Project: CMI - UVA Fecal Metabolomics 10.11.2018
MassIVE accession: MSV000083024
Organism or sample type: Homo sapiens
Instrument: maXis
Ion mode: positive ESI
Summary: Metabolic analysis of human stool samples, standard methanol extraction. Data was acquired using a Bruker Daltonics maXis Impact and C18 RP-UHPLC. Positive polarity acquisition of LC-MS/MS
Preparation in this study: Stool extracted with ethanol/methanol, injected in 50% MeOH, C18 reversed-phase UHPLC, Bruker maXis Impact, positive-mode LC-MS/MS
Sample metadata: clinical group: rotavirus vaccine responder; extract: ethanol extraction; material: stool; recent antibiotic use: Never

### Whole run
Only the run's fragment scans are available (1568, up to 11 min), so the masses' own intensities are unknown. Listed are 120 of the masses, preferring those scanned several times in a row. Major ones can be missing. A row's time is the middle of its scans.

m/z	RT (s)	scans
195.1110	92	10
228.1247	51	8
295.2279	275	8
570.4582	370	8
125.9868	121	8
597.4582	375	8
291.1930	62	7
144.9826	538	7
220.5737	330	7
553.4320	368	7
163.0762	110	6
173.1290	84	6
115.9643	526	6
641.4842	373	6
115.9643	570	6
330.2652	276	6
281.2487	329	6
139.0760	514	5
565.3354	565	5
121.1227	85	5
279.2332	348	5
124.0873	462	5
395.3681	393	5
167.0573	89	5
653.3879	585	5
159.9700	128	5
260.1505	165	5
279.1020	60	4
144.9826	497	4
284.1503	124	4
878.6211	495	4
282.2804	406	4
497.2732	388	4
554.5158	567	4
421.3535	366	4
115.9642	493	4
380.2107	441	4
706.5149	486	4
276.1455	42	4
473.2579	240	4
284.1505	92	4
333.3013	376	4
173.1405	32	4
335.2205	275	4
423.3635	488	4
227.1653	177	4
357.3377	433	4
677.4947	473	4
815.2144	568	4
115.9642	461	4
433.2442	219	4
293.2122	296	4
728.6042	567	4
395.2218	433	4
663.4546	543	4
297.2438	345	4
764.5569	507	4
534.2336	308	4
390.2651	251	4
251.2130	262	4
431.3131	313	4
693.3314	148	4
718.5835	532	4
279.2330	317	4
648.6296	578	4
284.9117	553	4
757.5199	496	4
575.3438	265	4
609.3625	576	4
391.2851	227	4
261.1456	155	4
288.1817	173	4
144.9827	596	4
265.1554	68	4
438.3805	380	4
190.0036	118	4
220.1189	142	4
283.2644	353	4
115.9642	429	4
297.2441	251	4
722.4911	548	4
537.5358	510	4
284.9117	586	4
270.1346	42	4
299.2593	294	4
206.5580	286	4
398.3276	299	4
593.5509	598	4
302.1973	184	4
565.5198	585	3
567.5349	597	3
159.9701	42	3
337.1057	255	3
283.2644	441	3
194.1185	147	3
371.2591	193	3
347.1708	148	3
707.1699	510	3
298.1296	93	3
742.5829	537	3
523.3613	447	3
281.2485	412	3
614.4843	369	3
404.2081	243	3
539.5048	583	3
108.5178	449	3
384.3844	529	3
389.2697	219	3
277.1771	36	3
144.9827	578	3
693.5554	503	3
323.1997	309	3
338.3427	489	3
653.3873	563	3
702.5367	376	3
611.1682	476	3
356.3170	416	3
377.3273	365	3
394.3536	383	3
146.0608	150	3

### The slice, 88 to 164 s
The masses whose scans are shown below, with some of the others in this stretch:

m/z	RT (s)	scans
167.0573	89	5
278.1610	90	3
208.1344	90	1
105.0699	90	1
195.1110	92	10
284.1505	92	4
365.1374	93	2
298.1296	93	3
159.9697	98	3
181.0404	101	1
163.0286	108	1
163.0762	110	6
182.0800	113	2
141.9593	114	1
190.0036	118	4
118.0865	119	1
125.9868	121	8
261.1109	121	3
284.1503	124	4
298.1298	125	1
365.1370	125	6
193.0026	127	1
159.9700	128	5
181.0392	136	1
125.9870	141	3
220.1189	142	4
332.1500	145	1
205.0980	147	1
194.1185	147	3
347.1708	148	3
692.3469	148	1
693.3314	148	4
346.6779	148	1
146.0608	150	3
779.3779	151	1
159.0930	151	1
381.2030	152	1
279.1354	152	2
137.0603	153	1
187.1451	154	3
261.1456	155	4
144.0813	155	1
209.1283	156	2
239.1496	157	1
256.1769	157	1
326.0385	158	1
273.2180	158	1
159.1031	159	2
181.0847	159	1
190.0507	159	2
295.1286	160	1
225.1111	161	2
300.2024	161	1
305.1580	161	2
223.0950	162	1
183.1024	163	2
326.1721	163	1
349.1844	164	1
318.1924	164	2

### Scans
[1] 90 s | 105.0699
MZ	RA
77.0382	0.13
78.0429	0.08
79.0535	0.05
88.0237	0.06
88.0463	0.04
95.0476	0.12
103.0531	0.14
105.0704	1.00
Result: Ion formula C8H9+; adduct and structure open. This scan alone may not settle the call.

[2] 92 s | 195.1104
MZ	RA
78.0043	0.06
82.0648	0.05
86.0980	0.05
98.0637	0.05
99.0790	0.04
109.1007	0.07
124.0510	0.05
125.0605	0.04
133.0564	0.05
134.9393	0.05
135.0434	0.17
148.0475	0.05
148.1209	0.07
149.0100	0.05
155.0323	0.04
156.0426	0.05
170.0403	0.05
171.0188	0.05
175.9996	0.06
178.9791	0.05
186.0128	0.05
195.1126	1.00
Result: Small ions: 109.1007 C8H13+, 82.0648 C5H8N+. No formula scored well. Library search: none.

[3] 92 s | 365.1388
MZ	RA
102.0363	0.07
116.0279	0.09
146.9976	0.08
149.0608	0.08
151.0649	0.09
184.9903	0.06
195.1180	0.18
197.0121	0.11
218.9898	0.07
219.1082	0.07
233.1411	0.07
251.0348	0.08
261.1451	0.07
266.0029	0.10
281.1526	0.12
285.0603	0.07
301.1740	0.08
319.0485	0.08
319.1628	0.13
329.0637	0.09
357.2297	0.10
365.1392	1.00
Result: Tentative composition C20H22NaO5+. Another ion of the same compound would help confirm this.

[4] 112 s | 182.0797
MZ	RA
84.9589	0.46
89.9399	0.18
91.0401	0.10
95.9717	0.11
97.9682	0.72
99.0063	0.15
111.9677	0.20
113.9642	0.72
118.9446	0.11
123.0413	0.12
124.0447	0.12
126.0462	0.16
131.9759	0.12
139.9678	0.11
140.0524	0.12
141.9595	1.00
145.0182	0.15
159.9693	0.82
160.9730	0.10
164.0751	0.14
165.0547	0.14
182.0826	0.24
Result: Likely inorganic or metal-containing ion. This scan alone may not settle the call. (p = 0.78)

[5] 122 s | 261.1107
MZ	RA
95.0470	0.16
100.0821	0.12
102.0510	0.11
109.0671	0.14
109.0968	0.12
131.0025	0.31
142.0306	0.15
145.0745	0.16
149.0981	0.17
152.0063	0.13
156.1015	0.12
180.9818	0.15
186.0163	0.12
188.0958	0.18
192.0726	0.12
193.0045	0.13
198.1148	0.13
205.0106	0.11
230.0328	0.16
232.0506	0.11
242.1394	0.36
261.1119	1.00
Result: Tentative composition C13H18NaO4+. Another ion of the same compound would help confirm this. Some main peaks are unassigned, so the spectrum may be mixed.

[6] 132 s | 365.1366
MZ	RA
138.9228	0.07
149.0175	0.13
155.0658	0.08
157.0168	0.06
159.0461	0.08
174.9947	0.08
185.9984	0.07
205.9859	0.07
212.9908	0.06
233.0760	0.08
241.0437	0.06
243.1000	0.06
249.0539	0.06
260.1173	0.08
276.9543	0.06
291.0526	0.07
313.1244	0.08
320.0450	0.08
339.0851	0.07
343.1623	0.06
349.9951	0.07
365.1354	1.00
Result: Tentative composition C20H22NaO5+. Another ion of the same compound would help confirm this.

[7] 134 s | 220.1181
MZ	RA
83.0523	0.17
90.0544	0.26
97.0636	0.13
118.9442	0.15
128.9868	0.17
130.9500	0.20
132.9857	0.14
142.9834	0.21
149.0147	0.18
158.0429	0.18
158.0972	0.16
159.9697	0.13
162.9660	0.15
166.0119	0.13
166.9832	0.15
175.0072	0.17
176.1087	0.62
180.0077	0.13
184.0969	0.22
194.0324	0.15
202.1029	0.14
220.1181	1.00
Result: Ion formula C9H18NO5+; adduct and structure open. This scan alone may not settle the call. Some main peaks are unassigned, so the spectrum may be mixed.

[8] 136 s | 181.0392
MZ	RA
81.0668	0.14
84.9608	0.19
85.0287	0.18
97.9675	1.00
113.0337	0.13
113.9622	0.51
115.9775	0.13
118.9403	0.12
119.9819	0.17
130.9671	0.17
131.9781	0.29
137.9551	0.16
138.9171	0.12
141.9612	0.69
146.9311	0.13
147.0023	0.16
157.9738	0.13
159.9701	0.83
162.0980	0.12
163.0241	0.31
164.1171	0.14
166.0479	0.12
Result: Likely inorganic or metal-containing ion. (p = 0.80)

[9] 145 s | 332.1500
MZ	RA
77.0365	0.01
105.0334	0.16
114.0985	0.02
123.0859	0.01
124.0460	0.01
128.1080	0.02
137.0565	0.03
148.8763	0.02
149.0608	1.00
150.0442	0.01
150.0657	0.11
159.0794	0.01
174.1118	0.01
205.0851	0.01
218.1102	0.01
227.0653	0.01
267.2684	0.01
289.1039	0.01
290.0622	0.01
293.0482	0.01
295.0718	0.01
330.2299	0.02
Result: Ion formula C18H22NO5+; adduct and structure open. This scan alone may not settle the call. (p = 0.94).
Annotated peaks:
105.0334 = C7H5O+
149.0608 = C9H9O2+

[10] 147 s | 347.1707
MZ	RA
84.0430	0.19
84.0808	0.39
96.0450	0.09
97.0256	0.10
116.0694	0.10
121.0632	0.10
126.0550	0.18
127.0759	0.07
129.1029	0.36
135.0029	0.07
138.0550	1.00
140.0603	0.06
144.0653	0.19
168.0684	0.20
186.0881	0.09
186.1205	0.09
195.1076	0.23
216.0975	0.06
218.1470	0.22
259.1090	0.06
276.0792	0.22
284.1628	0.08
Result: Small ions: 144.0653 C6H10NO3+, 129.1029 C6H13N2O+, 96.0450 C5H6NO+, 84.0808 C5H10N+. No formula scored well. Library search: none.

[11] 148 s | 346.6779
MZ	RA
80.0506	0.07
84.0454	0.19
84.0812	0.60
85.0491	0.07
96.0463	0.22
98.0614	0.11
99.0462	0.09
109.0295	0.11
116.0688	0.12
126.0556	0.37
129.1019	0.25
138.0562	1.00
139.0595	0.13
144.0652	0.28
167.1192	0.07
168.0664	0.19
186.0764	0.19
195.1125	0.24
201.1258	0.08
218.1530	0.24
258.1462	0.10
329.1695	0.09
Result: Small ions: 144.0652 C6H10NO3+, 138.0562 C7H8NO2+, 126.0556 C6H8NO2+, 109.0295 C6H5O2+, 84.0812 C5H10N+, 84.0454 C4H6NO+, 80.0506 C5H6N+. No formula scored well. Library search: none.

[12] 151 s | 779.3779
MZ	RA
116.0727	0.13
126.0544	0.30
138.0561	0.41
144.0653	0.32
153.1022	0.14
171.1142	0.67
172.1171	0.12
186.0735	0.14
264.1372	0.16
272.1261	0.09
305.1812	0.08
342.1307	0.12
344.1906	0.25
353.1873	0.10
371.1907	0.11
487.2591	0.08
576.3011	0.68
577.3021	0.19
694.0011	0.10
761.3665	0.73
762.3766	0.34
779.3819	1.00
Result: Precursor loses H2O to 761.3665, C8H13NO5 to 576.3011. Small ions: 144.0653 C6H10NO3+, 138.0561 C7H8NO2+. No formula scored well. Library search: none.

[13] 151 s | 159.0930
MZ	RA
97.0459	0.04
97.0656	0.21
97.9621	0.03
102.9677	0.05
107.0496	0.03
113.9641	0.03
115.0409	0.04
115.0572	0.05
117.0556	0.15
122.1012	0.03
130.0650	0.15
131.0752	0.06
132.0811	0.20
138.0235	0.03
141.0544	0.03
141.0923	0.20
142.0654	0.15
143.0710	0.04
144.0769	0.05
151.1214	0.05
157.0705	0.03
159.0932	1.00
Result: Tentative composition C10H11N2+.

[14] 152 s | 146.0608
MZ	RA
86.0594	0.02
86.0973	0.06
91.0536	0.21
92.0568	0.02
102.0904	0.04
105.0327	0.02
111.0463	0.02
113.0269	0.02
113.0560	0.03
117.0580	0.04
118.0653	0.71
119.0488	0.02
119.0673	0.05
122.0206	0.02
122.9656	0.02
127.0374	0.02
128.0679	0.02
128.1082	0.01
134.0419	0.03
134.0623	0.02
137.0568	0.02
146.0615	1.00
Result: Ion formula C9H8NO+; adduct and structure open. This scan alone may not settle the call. (p = 0.98).
Annotated peaks:
91.0536 = C7H7+ (loss of C2HNO)
118.0653 = C8H8N+ (loss of CO)
146.0615 = C9H8NO+ precursor

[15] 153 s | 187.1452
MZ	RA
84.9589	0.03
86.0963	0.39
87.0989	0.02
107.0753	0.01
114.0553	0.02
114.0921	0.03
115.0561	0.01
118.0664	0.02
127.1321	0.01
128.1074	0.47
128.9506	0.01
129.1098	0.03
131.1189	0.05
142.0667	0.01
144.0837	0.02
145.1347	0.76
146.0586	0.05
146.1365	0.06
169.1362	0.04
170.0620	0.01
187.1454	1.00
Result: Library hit: N-(5-acetamidopentyl)acetamide; C9H18N2O2; [M+H]+; CC(=O)NCCCCCNC(C)=O. (Organic acids and derivatives > Carboxylic acids and derivatives).
Annotated peaks:
86.0963 = C5H12N+
114.0921 = C6H12NO+ (*CCCCNC(C)=O)
128.1074 = C7H14NO+ (*CCCCCNC(C)=O)
131.1189 = C6H15N2O+ (loss of C3H4O)
145.1347 = C7H17N2O+ (loss of C2H2O)
187.1454 = C9H19N2O2+ precursor

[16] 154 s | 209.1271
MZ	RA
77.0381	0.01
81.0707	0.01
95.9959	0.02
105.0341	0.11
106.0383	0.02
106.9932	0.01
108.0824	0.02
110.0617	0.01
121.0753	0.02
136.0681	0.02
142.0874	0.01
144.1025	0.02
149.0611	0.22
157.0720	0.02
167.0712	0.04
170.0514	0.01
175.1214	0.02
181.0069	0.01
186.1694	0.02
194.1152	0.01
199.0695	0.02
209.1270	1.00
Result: Comes out with scan 15, and the two masses fit one molecule, C9H18N2O2, as [M+H]+ there and [M+Na]+ here. The ion is then C9H18N2NaO2+.

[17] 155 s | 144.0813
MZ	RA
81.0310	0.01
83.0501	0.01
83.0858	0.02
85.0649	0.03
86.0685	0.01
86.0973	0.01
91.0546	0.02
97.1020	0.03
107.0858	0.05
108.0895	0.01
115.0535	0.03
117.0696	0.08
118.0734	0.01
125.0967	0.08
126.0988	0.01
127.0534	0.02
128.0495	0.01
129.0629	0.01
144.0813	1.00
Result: Ion formula C10H10N+; adduct and structure open.

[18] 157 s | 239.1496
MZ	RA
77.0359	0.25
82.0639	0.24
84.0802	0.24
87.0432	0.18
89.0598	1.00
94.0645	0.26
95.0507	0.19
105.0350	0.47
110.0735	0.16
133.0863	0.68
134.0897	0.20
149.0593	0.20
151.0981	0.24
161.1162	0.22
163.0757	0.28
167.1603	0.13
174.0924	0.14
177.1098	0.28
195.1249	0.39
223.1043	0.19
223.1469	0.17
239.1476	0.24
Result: Small ions: 89.0598 C4H9O2+, 84.0802 C5H10N+. No formula scored well. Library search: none.

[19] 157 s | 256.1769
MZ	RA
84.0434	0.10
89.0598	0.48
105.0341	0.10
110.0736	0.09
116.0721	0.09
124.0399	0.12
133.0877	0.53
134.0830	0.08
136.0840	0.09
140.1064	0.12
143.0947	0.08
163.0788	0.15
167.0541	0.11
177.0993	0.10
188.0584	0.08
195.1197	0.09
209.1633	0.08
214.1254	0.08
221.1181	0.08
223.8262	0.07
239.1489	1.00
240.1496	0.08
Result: Tentative composition C10H26NO6+. Another ion of the same compound would help confirm this. (p = 0.82).
Annotated peaks:
89.0598 = C4H9O2+
105.0341 = C7H5O+
239.1489 = C10H23O6+ (loss of NH3)

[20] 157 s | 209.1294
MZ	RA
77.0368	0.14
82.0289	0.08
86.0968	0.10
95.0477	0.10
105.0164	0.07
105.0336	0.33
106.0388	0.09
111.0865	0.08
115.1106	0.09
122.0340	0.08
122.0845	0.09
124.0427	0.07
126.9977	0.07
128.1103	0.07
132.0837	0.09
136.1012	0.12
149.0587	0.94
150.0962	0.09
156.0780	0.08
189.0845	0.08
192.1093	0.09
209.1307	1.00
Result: Elutes with scan 15, and the two masses fit one molecule, C9H18N2O2, as [M+H]+ there and [M+Na]+ here. Going by this scan only: Small ions: 86.0968 C5H12N+, 82.0289 C4H4NO+. No formula scored well. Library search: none.

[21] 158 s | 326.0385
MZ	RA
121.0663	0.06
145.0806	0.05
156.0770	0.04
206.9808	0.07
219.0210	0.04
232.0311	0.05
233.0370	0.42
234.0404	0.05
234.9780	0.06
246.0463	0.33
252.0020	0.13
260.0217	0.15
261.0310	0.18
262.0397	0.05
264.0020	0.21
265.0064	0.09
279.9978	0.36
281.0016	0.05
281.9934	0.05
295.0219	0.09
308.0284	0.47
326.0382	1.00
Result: [M+H]+ of C11H11N5O3S2, probably Urothion, CSc1c(C(O)CO)sc2nc3nc(N)[nH]c(=O)c3nc12. (p = 0.75). Likely class: Pteridines and derivatives.
Annotated peaks:
233.0370 = C9H7N5OS+•
246.0463 = C10H8N5OS+ (loss of CH4O2S)
252.0020 = C8H6N5OS2+ (loss of C3H6O2)
261.0310 = C10H7N5O2S+•
262.0397 = C10H8N5O2S+ (loss of CH4OS)
264.0020 = C9H6N5OS2+ (*c1sc2nc3nc(N)[nH]c(=O)c3nc2c1SC)
279.9978 = C9H6N5O2S2+ (loss of C2H6O)
295.0219 = C10H9N5O2S2+•
308.0284 = C11H10N5O2S2+ (loss of H2O)
326.0382 = C11H12N5O3S2+ precursor
Candidates for C11H11N5O3S2 [M+H]+, with the chance of each:
Urothion, CSc1c(C(O)CO)sc2nc3nc(N)[nH]c(=O)c3nc12 0.75
other 0.25

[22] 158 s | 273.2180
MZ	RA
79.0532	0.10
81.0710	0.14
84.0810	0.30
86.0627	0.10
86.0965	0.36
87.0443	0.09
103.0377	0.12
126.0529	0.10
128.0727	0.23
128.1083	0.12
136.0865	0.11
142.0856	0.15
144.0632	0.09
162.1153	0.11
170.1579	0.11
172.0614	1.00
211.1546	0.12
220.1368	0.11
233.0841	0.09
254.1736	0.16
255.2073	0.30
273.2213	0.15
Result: Tentative composition C14H29N2O3+.

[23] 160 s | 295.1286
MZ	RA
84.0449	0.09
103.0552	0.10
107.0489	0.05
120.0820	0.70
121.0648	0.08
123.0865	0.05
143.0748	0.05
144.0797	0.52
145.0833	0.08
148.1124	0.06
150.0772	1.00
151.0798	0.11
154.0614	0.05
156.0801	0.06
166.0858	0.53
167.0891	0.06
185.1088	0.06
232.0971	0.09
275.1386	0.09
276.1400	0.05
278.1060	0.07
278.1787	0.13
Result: Tentatively Glutamylphenylalanine, NC(CCC(=O)NC(Cc1ccccc1)C(=O)O)C(=O)O (C14H18N2O5, [M+H]+). (p = 0.57). Likely class: Carboxylic acids and derivatives.
Annotated peaks:
84.0449 = C4H6NO+
103.0552 = C8H7+
107.0489 = C7H7O+
120.0820 = C8H10N+
121.0648 = C8H9O+
148.1124 = C10H14N+
150.0772 = C5H12NO4+
185.1088 = C12H13N2+
232.0971 = C13H14NO3+ (loss of CH5NO2)
Candidates for C14H18N2O5 [M+H]+, with the chance of each:
Glutamylphenylalanine, NC(CCC(=O)NC(Cc1ccccc1)C(=O)O)C(=O)O 0.57
other 0.43

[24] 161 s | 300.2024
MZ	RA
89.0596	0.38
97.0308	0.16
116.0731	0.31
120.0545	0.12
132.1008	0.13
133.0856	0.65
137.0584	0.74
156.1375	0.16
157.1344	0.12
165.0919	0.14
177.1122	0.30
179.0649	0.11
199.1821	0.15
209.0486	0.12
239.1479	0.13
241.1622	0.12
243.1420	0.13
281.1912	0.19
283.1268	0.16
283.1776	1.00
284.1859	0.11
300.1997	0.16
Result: Ion formula C12H30NO7+; adduct and structure open. This scan alone may not settle the call.

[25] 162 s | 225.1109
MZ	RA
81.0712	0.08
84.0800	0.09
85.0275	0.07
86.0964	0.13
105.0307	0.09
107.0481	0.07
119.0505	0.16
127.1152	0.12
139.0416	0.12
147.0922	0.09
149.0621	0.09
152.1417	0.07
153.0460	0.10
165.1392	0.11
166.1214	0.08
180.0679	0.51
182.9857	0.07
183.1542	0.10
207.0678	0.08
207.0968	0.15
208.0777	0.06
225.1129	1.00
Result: Small ions: 147.0922 C9H11N2+, 86.0964 C5H12N+. No formula scored well. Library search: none.

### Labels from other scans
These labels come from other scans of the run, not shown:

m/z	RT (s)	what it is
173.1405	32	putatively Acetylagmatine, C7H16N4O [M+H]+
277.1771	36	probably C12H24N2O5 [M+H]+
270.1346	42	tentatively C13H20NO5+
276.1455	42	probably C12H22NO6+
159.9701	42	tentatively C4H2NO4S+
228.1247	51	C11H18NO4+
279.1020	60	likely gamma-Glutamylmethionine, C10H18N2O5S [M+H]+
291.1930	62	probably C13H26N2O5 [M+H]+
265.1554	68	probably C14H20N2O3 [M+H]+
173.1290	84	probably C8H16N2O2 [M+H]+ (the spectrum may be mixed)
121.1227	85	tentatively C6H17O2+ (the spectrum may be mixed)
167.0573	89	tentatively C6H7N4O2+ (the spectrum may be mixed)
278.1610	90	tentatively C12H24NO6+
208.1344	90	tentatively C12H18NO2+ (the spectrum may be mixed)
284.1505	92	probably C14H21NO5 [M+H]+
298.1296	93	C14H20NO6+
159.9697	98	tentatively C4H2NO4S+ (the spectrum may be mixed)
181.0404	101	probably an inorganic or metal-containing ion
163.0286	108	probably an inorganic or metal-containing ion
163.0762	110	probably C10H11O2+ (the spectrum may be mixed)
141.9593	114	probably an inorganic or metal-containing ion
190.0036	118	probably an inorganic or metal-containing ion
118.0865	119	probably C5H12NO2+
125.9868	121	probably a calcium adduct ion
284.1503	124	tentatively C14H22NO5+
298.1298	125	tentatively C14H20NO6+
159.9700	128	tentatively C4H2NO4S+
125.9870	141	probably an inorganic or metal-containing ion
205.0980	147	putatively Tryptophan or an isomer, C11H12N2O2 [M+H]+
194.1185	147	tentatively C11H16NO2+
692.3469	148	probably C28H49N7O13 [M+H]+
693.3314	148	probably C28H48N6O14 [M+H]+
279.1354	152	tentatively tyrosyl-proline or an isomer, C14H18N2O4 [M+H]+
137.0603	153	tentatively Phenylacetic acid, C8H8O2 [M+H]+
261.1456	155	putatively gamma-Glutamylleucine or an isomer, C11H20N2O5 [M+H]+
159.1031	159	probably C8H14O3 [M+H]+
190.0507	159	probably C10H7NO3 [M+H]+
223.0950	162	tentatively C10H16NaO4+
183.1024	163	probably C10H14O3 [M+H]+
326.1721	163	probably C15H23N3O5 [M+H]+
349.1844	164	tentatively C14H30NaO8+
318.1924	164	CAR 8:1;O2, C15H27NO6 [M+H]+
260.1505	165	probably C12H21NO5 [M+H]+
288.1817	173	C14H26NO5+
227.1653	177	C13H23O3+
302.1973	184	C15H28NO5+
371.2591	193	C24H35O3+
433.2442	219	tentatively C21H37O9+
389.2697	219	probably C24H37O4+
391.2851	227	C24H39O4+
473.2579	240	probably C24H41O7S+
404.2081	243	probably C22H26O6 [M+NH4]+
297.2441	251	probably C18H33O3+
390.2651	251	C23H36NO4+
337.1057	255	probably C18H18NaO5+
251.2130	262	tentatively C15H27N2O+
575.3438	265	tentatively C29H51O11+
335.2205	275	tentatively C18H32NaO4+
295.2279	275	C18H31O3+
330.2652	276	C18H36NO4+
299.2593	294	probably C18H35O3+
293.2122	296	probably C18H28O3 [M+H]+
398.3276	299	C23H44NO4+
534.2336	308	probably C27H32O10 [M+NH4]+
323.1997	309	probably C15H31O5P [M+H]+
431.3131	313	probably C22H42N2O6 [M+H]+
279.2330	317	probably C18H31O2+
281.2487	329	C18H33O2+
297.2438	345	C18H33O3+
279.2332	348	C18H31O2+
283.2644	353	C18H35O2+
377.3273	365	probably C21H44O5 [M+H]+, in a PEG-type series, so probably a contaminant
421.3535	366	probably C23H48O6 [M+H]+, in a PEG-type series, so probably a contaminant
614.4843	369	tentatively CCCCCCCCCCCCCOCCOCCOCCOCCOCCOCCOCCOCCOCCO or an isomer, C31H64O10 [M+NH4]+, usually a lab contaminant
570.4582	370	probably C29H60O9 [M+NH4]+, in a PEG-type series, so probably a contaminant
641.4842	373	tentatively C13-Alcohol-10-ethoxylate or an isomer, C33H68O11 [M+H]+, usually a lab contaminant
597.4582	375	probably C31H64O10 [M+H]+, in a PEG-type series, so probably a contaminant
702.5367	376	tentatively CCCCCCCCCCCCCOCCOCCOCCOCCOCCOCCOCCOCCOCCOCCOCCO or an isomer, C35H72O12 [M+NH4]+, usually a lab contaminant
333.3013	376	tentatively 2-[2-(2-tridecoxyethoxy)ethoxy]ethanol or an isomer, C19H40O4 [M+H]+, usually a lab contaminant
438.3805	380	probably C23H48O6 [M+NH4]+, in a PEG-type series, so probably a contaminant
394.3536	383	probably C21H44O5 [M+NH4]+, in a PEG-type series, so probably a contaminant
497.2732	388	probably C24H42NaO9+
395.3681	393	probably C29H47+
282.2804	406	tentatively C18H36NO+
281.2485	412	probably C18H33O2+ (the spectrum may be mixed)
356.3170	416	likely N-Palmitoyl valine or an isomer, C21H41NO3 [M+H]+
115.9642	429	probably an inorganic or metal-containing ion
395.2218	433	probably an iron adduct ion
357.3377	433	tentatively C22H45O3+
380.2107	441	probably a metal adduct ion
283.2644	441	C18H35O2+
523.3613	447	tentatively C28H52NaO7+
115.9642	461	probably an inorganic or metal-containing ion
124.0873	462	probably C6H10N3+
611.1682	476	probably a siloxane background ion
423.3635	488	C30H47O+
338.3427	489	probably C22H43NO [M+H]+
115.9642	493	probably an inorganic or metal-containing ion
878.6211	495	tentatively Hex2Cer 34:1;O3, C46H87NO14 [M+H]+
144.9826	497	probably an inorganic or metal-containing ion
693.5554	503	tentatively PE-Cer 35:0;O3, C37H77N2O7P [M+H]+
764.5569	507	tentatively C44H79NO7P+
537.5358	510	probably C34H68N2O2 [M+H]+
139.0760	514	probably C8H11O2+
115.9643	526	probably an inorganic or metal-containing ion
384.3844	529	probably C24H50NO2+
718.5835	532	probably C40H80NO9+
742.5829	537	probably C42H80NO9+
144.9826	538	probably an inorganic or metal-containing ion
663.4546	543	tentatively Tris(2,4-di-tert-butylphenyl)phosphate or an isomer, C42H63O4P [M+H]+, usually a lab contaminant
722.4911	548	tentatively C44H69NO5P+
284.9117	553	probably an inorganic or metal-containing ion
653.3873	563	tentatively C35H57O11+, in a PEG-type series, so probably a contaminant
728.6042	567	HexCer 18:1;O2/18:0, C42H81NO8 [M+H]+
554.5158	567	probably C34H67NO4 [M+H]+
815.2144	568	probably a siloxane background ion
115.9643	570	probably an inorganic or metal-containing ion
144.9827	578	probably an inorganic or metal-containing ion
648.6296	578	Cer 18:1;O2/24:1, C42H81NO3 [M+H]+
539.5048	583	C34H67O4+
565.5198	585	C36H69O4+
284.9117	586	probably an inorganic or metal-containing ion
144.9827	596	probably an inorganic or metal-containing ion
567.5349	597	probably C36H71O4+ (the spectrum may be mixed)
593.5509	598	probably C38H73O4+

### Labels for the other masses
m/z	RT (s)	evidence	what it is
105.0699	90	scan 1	probably C8H9+
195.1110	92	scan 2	unassigned
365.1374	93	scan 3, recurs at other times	tentatively C20H22NaO5+ (perhaps background, or a peak's tail)
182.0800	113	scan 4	probably an inorganic or metal-containing ion
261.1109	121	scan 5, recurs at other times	tentatively C13H18NaO4+ (the spectrum may be mixed) (perhaps background, or a peak's tail)
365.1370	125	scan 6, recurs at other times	tentatively C20H22NaO5+ (perhaps background, or a peak's tail)
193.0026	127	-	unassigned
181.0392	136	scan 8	probably an inorganic or metal-containing ion
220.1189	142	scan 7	probably C9H18NO5+ (the spectrum may be mixed)
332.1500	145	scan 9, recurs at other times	probably C18H22NO5+ (perhaps background, or a peak's tail)
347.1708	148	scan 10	unassigned
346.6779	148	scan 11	unassigned
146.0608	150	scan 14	probably C9H8NO+
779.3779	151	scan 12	unassigned
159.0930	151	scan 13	tentatively C10H11N2+
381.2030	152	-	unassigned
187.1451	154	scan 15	putatively N-(5-acetamidopentyl)acetamide, C9H18N2O2 [M+H]+
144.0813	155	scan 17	probably C10H10N+
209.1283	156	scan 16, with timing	probably [M+Na]+ of the molecule that gives 187.1451 (putatively N-(5-acetamidopentyl)acetamide)
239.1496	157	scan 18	unassigned
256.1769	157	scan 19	tentatively C10H26NO6+
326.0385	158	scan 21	likely Urothion, C11H11N5O3S2 [M+H]+
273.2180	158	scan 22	tentatively C14H29N2O3+
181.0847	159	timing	probably [M+Na]+ of the molecule that gives 159.1031 (C8H14O3)
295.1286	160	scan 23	tentatively Glutamylphenylalanine, C14H18N2O5 [M+H]+
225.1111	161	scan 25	unassigned
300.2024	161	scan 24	probably C12H30NO7+
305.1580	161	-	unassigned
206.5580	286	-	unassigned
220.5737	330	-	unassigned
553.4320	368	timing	probably [M+H]+ of the molecule that gives 570.4582 (C29H60O9), in a PEG-type series, so probably a contaminant
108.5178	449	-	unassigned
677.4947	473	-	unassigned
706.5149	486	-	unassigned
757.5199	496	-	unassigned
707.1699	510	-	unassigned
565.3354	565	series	likely a PEG-type polymer or detergent, one of a series 44.026 Da apart in neutral mass
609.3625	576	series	likely a PEG-type polymer or detergent, one of a series 44.026 Da apart in neutral mass
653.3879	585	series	likely a PEG-type polymer or detergent, one of a series 44.026 Da apart in neutral mass

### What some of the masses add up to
- At 154 s, 2 masses probably come from one molecule, putatively N-(5-acetamidopentyl)acetamide (C9H18N2O2): 187.1451 [M+H]+ and 209.1283 [M+Na]+.
- At 159 s, 2 masses probably come from one molecule, C8H14O3: 159.1031 [M+H]+ and 181.0847 [M+Na]+.
- At 370 s, 2 masses probably come from one molecule, C29H60O9, in a PEG-type series, so probably a contaminant: 570.4582 [M+NH4]+ and 553.4320 [M+H]+.